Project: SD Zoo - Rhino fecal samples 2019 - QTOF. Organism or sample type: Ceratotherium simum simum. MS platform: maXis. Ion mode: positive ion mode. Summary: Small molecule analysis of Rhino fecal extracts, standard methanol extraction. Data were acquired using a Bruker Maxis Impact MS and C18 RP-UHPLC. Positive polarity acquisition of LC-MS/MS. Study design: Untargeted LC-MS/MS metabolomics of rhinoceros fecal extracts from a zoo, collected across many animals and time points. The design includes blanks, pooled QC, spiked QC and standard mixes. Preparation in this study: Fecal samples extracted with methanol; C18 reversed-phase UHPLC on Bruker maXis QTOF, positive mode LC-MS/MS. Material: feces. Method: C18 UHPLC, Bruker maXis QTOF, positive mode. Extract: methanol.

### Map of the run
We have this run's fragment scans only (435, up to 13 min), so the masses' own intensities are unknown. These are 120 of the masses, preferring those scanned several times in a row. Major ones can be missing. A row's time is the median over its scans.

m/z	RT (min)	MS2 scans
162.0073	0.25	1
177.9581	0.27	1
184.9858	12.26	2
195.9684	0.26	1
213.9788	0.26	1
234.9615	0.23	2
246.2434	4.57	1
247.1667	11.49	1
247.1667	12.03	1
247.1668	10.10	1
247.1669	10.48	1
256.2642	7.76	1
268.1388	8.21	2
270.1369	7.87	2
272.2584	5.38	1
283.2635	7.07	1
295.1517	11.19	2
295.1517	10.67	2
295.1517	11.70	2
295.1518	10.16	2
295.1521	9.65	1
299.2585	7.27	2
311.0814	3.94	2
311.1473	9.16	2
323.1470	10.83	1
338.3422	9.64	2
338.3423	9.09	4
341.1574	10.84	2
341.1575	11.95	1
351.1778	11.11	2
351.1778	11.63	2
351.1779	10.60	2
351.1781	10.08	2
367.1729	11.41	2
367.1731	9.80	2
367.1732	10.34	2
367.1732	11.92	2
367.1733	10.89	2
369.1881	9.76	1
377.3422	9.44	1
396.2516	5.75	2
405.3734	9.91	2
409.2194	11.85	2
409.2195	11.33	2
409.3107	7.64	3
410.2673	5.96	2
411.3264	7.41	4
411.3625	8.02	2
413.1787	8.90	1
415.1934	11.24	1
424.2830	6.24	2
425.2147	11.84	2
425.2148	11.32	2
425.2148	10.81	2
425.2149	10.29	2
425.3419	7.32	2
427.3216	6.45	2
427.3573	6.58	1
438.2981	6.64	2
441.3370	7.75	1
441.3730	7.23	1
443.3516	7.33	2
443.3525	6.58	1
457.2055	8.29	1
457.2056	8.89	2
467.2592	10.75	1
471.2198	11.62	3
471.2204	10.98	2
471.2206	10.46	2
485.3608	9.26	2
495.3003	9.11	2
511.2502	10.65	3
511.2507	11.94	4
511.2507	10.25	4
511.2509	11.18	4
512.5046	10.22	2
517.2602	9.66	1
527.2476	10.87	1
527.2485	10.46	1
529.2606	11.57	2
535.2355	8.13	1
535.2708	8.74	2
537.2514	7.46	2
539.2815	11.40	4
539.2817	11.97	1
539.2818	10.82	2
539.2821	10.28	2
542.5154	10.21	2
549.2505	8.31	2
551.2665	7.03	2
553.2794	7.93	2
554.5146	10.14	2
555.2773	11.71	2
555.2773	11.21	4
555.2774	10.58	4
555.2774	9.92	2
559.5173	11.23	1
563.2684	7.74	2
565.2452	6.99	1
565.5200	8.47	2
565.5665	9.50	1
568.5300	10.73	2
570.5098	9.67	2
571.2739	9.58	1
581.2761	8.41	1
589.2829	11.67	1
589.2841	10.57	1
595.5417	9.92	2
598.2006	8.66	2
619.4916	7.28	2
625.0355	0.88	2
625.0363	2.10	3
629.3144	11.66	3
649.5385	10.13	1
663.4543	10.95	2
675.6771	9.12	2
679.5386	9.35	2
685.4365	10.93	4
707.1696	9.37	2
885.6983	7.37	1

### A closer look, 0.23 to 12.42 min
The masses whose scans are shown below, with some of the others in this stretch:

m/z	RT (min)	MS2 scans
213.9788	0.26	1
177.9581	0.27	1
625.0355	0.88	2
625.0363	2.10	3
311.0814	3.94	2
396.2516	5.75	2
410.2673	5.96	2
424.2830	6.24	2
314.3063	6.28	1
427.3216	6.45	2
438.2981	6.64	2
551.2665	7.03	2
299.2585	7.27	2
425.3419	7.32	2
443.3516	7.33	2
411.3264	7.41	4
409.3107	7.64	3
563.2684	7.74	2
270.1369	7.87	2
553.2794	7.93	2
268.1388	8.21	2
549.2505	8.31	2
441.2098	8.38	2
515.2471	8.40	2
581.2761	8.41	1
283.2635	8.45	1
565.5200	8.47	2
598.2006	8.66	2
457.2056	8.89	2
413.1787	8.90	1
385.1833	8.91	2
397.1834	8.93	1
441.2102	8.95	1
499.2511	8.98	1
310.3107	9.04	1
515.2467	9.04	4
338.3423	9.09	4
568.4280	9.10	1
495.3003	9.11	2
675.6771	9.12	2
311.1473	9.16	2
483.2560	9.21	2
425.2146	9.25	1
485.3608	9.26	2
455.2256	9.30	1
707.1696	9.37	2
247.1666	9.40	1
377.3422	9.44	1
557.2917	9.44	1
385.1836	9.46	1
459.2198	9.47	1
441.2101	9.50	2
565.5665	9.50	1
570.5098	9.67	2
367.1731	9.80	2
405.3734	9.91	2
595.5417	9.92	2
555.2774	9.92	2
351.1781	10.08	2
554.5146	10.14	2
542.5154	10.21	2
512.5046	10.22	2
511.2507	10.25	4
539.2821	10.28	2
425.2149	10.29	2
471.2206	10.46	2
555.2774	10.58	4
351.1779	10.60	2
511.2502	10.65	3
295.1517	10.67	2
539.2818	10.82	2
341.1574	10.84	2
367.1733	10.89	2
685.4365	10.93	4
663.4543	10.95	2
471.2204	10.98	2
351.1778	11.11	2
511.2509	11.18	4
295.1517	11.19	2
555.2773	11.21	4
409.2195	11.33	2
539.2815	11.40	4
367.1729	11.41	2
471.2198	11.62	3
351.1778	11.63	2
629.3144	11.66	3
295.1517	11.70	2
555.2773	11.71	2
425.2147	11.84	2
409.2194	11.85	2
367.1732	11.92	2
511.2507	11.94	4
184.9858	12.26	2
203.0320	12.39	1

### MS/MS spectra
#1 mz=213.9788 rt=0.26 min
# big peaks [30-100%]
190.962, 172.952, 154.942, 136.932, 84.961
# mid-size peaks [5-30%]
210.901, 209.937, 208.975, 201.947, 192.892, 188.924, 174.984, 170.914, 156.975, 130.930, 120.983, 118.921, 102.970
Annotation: Reads as inorganic or metal-containing ion.

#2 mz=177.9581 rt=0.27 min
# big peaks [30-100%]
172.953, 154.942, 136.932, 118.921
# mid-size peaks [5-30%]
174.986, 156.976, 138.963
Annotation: Reads as inorganic or metal-containing ion.

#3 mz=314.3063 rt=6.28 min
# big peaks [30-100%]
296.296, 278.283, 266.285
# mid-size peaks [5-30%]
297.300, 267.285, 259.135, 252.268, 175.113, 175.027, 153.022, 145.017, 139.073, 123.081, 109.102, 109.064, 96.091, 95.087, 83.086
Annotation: Probably SPB 19:1;O2, C19H39NO2, as [M+H]+.
Peaks:
- 83.086 C6H11+
- 109.064 C7H9O+
- 109.102 C8H13+
- 123.081 C8H11O+
- 252.268 C17H34N+
- 266.285 C18H36N+
- 278.283 C19H36N+
- 296.296 C19H38NO+

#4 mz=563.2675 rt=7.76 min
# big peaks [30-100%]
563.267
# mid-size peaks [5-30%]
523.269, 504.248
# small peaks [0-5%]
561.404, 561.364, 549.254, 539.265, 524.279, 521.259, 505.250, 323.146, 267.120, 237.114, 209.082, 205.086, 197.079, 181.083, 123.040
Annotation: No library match. Formula: undetermined. Precursor loses C2H2O to 521.259.

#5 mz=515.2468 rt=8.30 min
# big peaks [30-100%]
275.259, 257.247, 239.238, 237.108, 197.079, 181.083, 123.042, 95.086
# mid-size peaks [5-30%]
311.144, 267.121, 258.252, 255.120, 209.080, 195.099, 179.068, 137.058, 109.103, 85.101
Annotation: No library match. Formula: undetermined. By mass alone: 95.086 C7H11+, 85.101 C6H13+.

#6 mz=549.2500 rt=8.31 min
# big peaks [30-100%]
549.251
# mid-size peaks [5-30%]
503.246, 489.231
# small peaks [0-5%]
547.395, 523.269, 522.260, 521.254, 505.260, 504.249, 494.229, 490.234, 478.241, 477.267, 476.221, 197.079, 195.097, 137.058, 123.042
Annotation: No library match. Formula: undetermined. Precursor loses CO to 521.254, CO2 to 505.260, CH2O2 to 503.246, C2H4O2 to 489.231.

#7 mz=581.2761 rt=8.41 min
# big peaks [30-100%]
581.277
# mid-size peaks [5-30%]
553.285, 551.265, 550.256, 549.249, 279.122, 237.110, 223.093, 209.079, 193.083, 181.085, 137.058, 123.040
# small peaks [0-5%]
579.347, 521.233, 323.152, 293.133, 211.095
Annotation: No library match. Formula: undetermined. Precursor loses CH2O to 551.265, CH4O to 549.249.

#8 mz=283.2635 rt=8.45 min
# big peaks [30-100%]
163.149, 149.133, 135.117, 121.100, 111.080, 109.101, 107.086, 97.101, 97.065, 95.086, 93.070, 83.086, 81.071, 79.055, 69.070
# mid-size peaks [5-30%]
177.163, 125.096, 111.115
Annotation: C18H35O2+; most likely C18H34O2 as [M+H]+. No structure assigned. Class: Fatty Acyls.
Peaks:
- 69.070 C5H9+
- 79.055 C6H7+
- 81.071 C6H9+
- 83.086 C6H11+
- 93.070 C7H9+
- 95.086 C7H11+
- 97.065 C6H9O+
- 97.101 C7H13+
- 107.086 C8H11+
- 109.101 C8H13+
- 111.080 C7H11O+
- 125.096 C8H13O+
- 135.117 C10H15+
- 149.133 C11H17+

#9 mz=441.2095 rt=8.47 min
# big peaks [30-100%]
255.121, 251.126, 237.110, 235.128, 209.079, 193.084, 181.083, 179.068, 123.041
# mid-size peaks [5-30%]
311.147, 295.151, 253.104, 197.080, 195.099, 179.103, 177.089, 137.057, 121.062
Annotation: C20H34NaO9+; most likely C20H34O9 as [M+Na]+. No structure assigned.
Peaks:
- 179.103 C9H16NaO2+
- 251.126 C12H20NaO4+
- 253.104 C11H18NaO5+

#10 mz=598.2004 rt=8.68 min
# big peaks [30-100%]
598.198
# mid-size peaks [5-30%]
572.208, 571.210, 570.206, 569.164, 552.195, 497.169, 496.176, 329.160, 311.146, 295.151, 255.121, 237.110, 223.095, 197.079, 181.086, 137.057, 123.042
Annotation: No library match. Formula: undetermined. Precursor loses CO to 570.206, CH2O2 to 552.195.

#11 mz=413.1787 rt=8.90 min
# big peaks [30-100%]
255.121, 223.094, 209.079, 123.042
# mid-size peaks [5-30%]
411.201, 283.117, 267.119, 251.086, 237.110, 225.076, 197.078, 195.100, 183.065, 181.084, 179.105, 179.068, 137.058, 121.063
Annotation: C18H30NaO9+; most likely C18H30O9 as [M+Na]+. No structure assigned. A better scan would help confirm this.
Peaks:
- 179.105 C9H16NaO2+
- 225.076 C11H13O5+

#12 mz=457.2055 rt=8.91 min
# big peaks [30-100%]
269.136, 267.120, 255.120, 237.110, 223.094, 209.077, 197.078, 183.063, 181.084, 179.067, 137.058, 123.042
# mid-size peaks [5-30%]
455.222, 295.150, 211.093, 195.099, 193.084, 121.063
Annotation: Best ion formula, uncertain: C20H34NaO10+. This spectrum alone may not be enough to confirm it.
Peaks:
- 211.093 C9H16NaO4+

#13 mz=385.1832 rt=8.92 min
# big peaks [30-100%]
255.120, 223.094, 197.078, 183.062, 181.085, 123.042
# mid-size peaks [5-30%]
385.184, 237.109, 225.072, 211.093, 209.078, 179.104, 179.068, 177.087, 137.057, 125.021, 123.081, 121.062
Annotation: Best ion formula, uncertain: C17H30NaO8+.
Peaks:
- 123.081 C8H11O+
- 125.021 C4H6NaO3+
- 179.104 C9H16NaO2+
- 211.093 C9H16NaO4+
- 225.072 C9H14NaO5+
- 385.184 C17H30NaO8+ precursor

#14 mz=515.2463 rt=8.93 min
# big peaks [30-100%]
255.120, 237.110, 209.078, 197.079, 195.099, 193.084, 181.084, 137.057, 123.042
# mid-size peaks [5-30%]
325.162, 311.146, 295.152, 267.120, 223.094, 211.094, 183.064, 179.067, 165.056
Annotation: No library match. Formula: undetermined.

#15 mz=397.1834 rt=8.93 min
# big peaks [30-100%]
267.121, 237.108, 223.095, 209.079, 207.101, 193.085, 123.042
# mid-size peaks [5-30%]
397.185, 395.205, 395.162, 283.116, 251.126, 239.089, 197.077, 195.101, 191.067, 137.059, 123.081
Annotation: C18H30NaO8+; most likely C18H30O8 as [M+Na]+. No structure assigned.
Peaks:
- 123.081 C8H11O+
- 191.067 C9H12NaO3+
- 239.089 C10H16NaO5+
- 251.126 C12H20NaO4+
- 397.185 C18H30NaO8+ precursor

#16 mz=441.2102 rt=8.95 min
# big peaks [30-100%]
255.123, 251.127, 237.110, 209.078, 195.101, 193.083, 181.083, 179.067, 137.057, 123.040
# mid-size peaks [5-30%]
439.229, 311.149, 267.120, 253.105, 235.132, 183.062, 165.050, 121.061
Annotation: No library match. Formula: undetermined.

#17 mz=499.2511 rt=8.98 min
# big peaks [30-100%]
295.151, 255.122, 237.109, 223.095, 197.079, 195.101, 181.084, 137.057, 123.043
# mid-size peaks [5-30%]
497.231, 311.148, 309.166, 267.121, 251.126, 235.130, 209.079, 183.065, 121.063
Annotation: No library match. Formula: undetermined.

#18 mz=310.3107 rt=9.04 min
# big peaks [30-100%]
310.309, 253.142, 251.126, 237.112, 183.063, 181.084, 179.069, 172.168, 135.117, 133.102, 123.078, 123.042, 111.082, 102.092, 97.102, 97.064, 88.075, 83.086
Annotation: Best ion formula, uncertain: C20H40NO+. A better scan would help confirm this.

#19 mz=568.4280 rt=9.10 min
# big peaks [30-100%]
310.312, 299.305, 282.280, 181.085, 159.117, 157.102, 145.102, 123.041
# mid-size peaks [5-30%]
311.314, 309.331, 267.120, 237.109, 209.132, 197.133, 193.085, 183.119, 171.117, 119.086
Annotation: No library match. Formula: undetermined. By mass alone: 171.117 C13H15+, 159.117 C12H15+, 157.102 C12H13+, 145.102 C11H13+, 119.086 C9H11+.

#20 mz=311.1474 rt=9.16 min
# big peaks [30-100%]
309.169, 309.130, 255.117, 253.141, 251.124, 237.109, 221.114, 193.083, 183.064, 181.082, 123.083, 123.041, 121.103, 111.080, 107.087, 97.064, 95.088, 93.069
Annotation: Best ion formula, uncertain: C14H24NaO6+. A better scan would help confirm this.
Peaks:
- 97.064 C6H9O+
- 107.087 C8H11+
- 111.080 C7H11O+
- 221.114 C11H18NaO3+
- 251.124 C12H20NaO4+

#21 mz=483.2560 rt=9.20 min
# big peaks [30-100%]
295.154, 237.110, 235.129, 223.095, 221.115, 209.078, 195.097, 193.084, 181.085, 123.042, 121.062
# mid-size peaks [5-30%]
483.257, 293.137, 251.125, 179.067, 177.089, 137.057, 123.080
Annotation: Best ion formula, uncertain: C23H40NaO9+. A better scan would help confirm this.
Peaks:
- 123.080 C8H11O+
- 221.115 C11H18NaO3+
- 251.125 C12H20NaO4+
- 293.137 C14H22NaO5+
- 483.257 C23H40NaO9+ precursor

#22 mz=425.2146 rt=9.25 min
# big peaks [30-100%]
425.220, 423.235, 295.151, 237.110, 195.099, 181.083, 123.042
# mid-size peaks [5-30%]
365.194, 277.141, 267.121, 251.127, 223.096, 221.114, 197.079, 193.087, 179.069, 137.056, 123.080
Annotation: C20H34NaO8+; most likely C20H34O8 as [M+Na]+. No structure assigned.
Peaks:
- 123.080 C8H11O+
- 221.114 C11H18NaO3+
- 277.141 C14H22NaO4+
- 365.194 C18H30NaO6+
- 425.220 C20H34NaO8+ precursor

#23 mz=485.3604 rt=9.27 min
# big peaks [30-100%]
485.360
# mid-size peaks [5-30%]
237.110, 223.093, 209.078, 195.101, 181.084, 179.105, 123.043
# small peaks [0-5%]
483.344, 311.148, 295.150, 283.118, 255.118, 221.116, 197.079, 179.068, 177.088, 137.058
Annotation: Best ion formula, uncertain: C29H50NaO4+. This ion alone may not settle the call.
Peaks:
- 179.105 C9H16NaO2+
- 485.360 C29H50NaO4+ precursor

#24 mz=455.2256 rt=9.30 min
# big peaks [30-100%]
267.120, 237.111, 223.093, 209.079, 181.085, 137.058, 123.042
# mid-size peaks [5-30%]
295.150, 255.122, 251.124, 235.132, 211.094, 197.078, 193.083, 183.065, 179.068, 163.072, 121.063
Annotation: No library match. Tentative formulas, best first: C21H36NaO9+ 0.17.

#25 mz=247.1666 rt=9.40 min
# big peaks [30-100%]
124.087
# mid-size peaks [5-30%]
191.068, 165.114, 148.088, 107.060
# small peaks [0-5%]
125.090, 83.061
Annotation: Best ion formula, uncertain: C12H19N6+.
Peaks:
- 83.061 C4H7N2+
- 107.060 C6H7N2+
- 124.087 C6H10N3+
- 148.088 C8H10N3+
- 165.114 C8H13N4+

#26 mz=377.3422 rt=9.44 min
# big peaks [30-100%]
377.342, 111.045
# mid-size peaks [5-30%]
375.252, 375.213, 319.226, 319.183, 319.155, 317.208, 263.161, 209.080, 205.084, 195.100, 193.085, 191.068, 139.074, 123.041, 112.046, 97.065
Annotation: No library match. Formula: undetermined.

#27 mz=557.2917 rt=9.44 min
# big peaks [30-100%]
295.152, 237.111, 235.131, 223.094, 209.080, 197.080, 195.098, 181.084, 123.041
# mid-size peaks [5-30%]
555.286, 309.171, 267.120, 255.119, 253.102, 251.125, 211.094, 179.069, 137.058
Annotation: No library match. Tentative formulas, best first: C26H46NaO11+ 0.10.

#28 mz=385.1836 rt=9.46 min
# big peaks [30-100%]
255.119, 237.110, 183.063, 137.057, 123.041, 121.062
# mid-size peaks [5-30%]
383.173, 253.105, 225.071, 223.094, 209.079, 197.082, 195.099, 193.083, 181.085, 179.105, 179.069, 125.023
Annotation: Best ion formula, uncertain: C17H30NaO8+.
Peaks:
- 125.023 C6H5O3+
- 179.105 C9H16NaO2+
- 253.105 C11H18NaO5+

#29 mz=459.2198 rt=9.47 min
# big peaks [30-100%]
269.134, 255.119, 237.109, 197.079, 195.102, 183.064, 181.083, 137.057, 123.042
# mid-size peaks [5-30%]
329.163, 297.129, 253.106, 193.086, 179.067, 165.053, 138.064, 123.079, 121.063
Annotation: Best ion formula, uncertain: C20H36NaO10+. This ion alone may not settle the call.
Peaks:
- 123.079 C6H12NaO+
- 253.106 C11H18NaO5+
- 269.134 C12H22NaO5+
- 297.129 C13H22NaO6+

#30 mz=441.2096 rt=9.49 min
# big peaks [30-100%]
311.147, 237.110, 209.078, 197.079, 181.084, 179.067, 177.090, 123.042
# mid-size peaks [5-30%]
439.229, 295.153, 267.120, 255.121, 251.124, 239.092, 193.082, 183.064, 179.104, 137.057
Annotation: C20H34NaO9+; most likely C20H34O9 as [M+Na]+. No structure assigned.
Peaks:
- 179.104 C9H16NaO2+
- 239.092 C12H15O5+
- 251.124 C12H20NaO4+
- 311.147 C14H24NaO6+

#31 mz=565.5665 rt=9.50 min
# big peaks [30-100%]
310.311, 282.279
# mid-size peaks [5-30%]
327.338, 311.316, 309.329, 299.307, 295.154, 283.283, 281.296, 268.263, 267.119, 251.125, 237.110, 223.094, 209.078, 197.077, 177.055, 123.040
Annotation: Best ion formula, uncertain: C36H73N2O2+.
Possible structures for C36H72N2O2 [M+H]+ (probability):
- N-[2-(hexadecanoylamino)ethyl]octadecanamide, CCCCCCCCCCCCCCCCCC(=O)NCCNC(=O)CCCCCCCCCCCCCCC, p=31%
- N-[4-(hexadecanoylamino)butyl]hexadecanamide, CCCCCCCCCCCCCCCC(=O)NCCCCNC(=O)CCCCCCCCCCCCCCC, p=6%
- other, p=63%
Peaks:
- 268.263 C17H34NO+
- 281.296 C18H37N2+
- 282.279 C18H36NO+
- 299.307 C18H39N2O+
- 309.329 C20H41N2+
- 310.311 C20H40NO+
- 327.338 C20H43N2O+

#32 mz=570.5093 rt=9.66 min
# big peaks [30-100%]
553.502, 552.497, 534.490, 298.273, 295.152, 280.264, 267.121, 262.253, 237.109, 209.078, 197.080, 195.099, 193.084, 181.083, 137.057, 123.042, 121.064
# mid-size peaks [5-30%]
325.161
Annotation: Composition C34H68NO5+; not identified further.

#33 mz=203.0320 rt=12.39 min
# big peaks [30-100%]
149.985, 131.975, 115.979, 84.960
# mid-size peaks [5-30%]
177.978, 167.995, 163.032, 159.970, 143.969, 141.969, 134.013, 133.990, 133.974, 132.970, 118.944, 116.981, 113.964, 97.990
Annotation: Reads as inorganic or metal-containing ion.

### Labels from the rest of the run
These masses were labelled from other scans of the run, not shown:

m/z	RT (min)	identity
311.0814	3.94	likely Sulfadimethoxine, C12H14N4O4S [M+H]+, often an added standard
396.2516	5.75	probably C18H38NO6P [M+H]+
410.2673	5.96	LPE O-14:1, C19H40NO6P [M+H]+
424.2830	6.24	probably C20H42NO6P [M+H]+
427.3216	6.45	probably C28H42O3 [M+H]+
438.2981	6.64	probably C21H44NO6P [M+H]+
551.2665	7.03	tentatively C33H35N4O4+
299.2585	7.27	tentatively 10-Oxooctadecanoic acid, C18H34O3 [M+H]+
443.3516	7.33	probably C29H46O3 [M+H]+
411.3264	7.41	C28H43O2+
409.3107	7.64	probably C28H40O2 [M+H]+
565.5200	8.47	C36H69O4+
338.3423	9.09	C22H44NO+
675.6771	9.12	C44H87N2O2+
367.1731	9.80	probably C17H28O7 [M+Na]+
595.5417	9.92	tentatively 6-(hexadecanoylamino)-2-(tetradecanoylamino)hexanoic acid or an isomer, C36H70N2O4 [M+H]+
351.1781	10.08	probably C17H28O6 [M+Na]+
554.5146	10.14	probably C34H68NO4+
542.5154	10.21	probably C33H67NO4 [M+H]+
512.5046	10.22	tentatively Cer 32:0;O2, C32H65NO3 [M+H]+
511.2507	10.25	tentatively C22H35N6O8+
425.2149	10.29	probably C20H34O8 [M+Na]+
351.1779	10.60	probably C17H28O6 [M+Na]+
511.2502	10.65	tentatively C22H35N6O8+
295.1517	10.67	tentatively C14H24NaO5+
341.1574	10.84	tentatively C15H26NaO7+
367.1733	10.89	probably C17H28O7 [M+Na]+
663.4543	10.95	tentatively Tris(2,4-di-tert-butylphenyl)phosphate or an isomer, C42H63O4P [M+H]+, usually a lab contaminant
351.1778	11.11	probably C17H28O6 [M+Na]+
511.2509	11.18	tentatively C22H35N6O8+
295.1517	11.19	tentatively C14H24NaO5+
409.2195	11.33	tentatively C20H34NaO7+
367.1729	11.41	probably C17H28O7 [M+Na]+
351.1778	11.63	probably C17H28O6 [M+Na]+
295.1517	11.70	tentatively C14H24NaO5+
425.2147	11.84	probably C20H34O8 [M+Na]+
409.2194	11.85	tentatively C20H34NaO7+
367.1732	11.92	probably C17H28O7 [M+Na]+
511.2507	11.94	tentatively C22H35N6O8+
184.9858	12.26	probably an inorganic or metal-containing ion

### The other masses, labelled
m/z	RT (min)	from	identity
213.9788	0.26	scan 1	probably an inorganic or metal-containing ion
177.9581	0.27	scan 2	probably an inorganic or metal-containing ion
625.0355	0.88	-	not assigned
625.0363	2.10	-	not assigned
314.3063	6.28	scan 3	likely SPB 19:1;O2, C19H39NO2 [M+H]+
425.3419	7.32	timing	probably [M+H-H2O]+ of the molecule that gives 443.3516 (C29H46O3)
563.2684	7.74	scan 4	not assigned
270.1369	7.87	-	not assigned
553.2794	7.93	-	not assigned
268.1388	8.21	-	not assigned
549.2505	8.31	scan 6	not assigned
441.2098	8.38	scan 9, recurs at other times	probably C20H34O9 [M+Na]+ (perhaps background, or a peak's tail)
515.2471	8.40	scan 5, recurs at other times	not assigned (perhaps background, or a peak's tail)
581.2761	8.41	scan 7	not assigned
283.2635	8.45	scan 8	probably C18H34O2 [M+H]+
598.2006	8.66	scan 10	not assigned
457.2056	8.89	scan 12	tentatively C20H34NaO10+
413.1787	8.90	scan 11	probably C18H30O9 [M+Na]+
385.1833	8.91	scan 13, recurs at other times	tentatively C17H30NaO8+ (perhaps background, or a peak's tail)
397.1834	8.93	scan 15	probably C18H30O8 [M+Na]+
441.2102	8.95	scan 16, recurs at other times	not assigned (perhaps background, or a peak's tail)
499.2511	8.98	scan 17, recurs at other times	not assigned (perhaps background, or a peak's tail)
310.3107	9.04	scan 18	tentatively C20H40NO+
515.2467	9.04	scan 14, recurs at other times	not assigned (perhaps background, or a peak's tail)
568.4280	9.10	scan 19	not assigned
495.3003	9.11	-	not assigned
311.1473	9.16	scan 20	tentatively C14H24NaO6+
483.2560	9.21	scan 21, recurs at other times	tentatively C23H40NaO9+ (perhaps background, or a peak's tail)
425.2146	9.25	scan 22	probably C20H34O8 [M+Na]+
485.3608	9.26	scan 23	tentatively C29H50NaO4+
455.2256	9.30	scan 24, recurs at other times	not assigned (perhaps background, or a peak's tail)
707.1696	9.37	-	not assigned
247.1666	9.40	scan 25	tentatively C12H19N6+
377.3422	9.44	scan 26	not assigned
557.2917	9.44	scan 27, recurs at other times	not assigned (perhaps background, or a peak's tail)
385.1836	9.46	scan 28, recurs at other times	tentatively C17H30NaO8+ (perhaps background, or a peak's tail)
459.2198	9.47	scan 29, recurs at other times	tentatively C20H36NaO10+ (perhaps background, or a peak's tail)
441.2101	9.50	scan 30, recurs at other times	probably C20H34O9 [M+Na]+ (perhaps background, or a peak's tail)
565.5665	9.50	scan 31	tentatively C36H73N2O2+
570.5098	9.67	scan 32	probably C34H68NO5+
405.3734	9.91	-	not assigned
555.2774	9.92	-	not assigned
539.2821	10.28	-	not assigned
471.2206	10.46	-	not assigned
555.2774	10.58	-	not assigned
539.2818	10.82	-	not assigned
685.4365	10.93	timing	probably [M+Na]+ of the molecule that gives 663.4543 (tentatively Tris(2,4-di-tert-butylphenyl)phosphate or an isomer), usually a lab contaminant
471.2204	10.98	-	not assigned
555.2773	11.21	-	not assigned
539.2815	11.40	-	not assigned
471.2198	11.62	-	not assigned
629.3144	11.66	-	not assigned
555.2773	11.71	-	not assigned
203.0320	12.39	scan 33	probably an inorganic or metal-containing ion

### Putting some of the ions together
- At 7.33 min, 2 masses probably come from one molecule, C29H46O3: 443.3516 [M+H]+ and 425.3419 [M+H-H2O]+.
- At 10.95 min, 2 masses probably come from one molecule, tentatively Tris(2,4-di-tert-butylphenyl)phosphate or an isomer (C42H63O4P), usually a lab contaminant: 663.4543 [M+H]+ and 685.4365 [M+Na]+.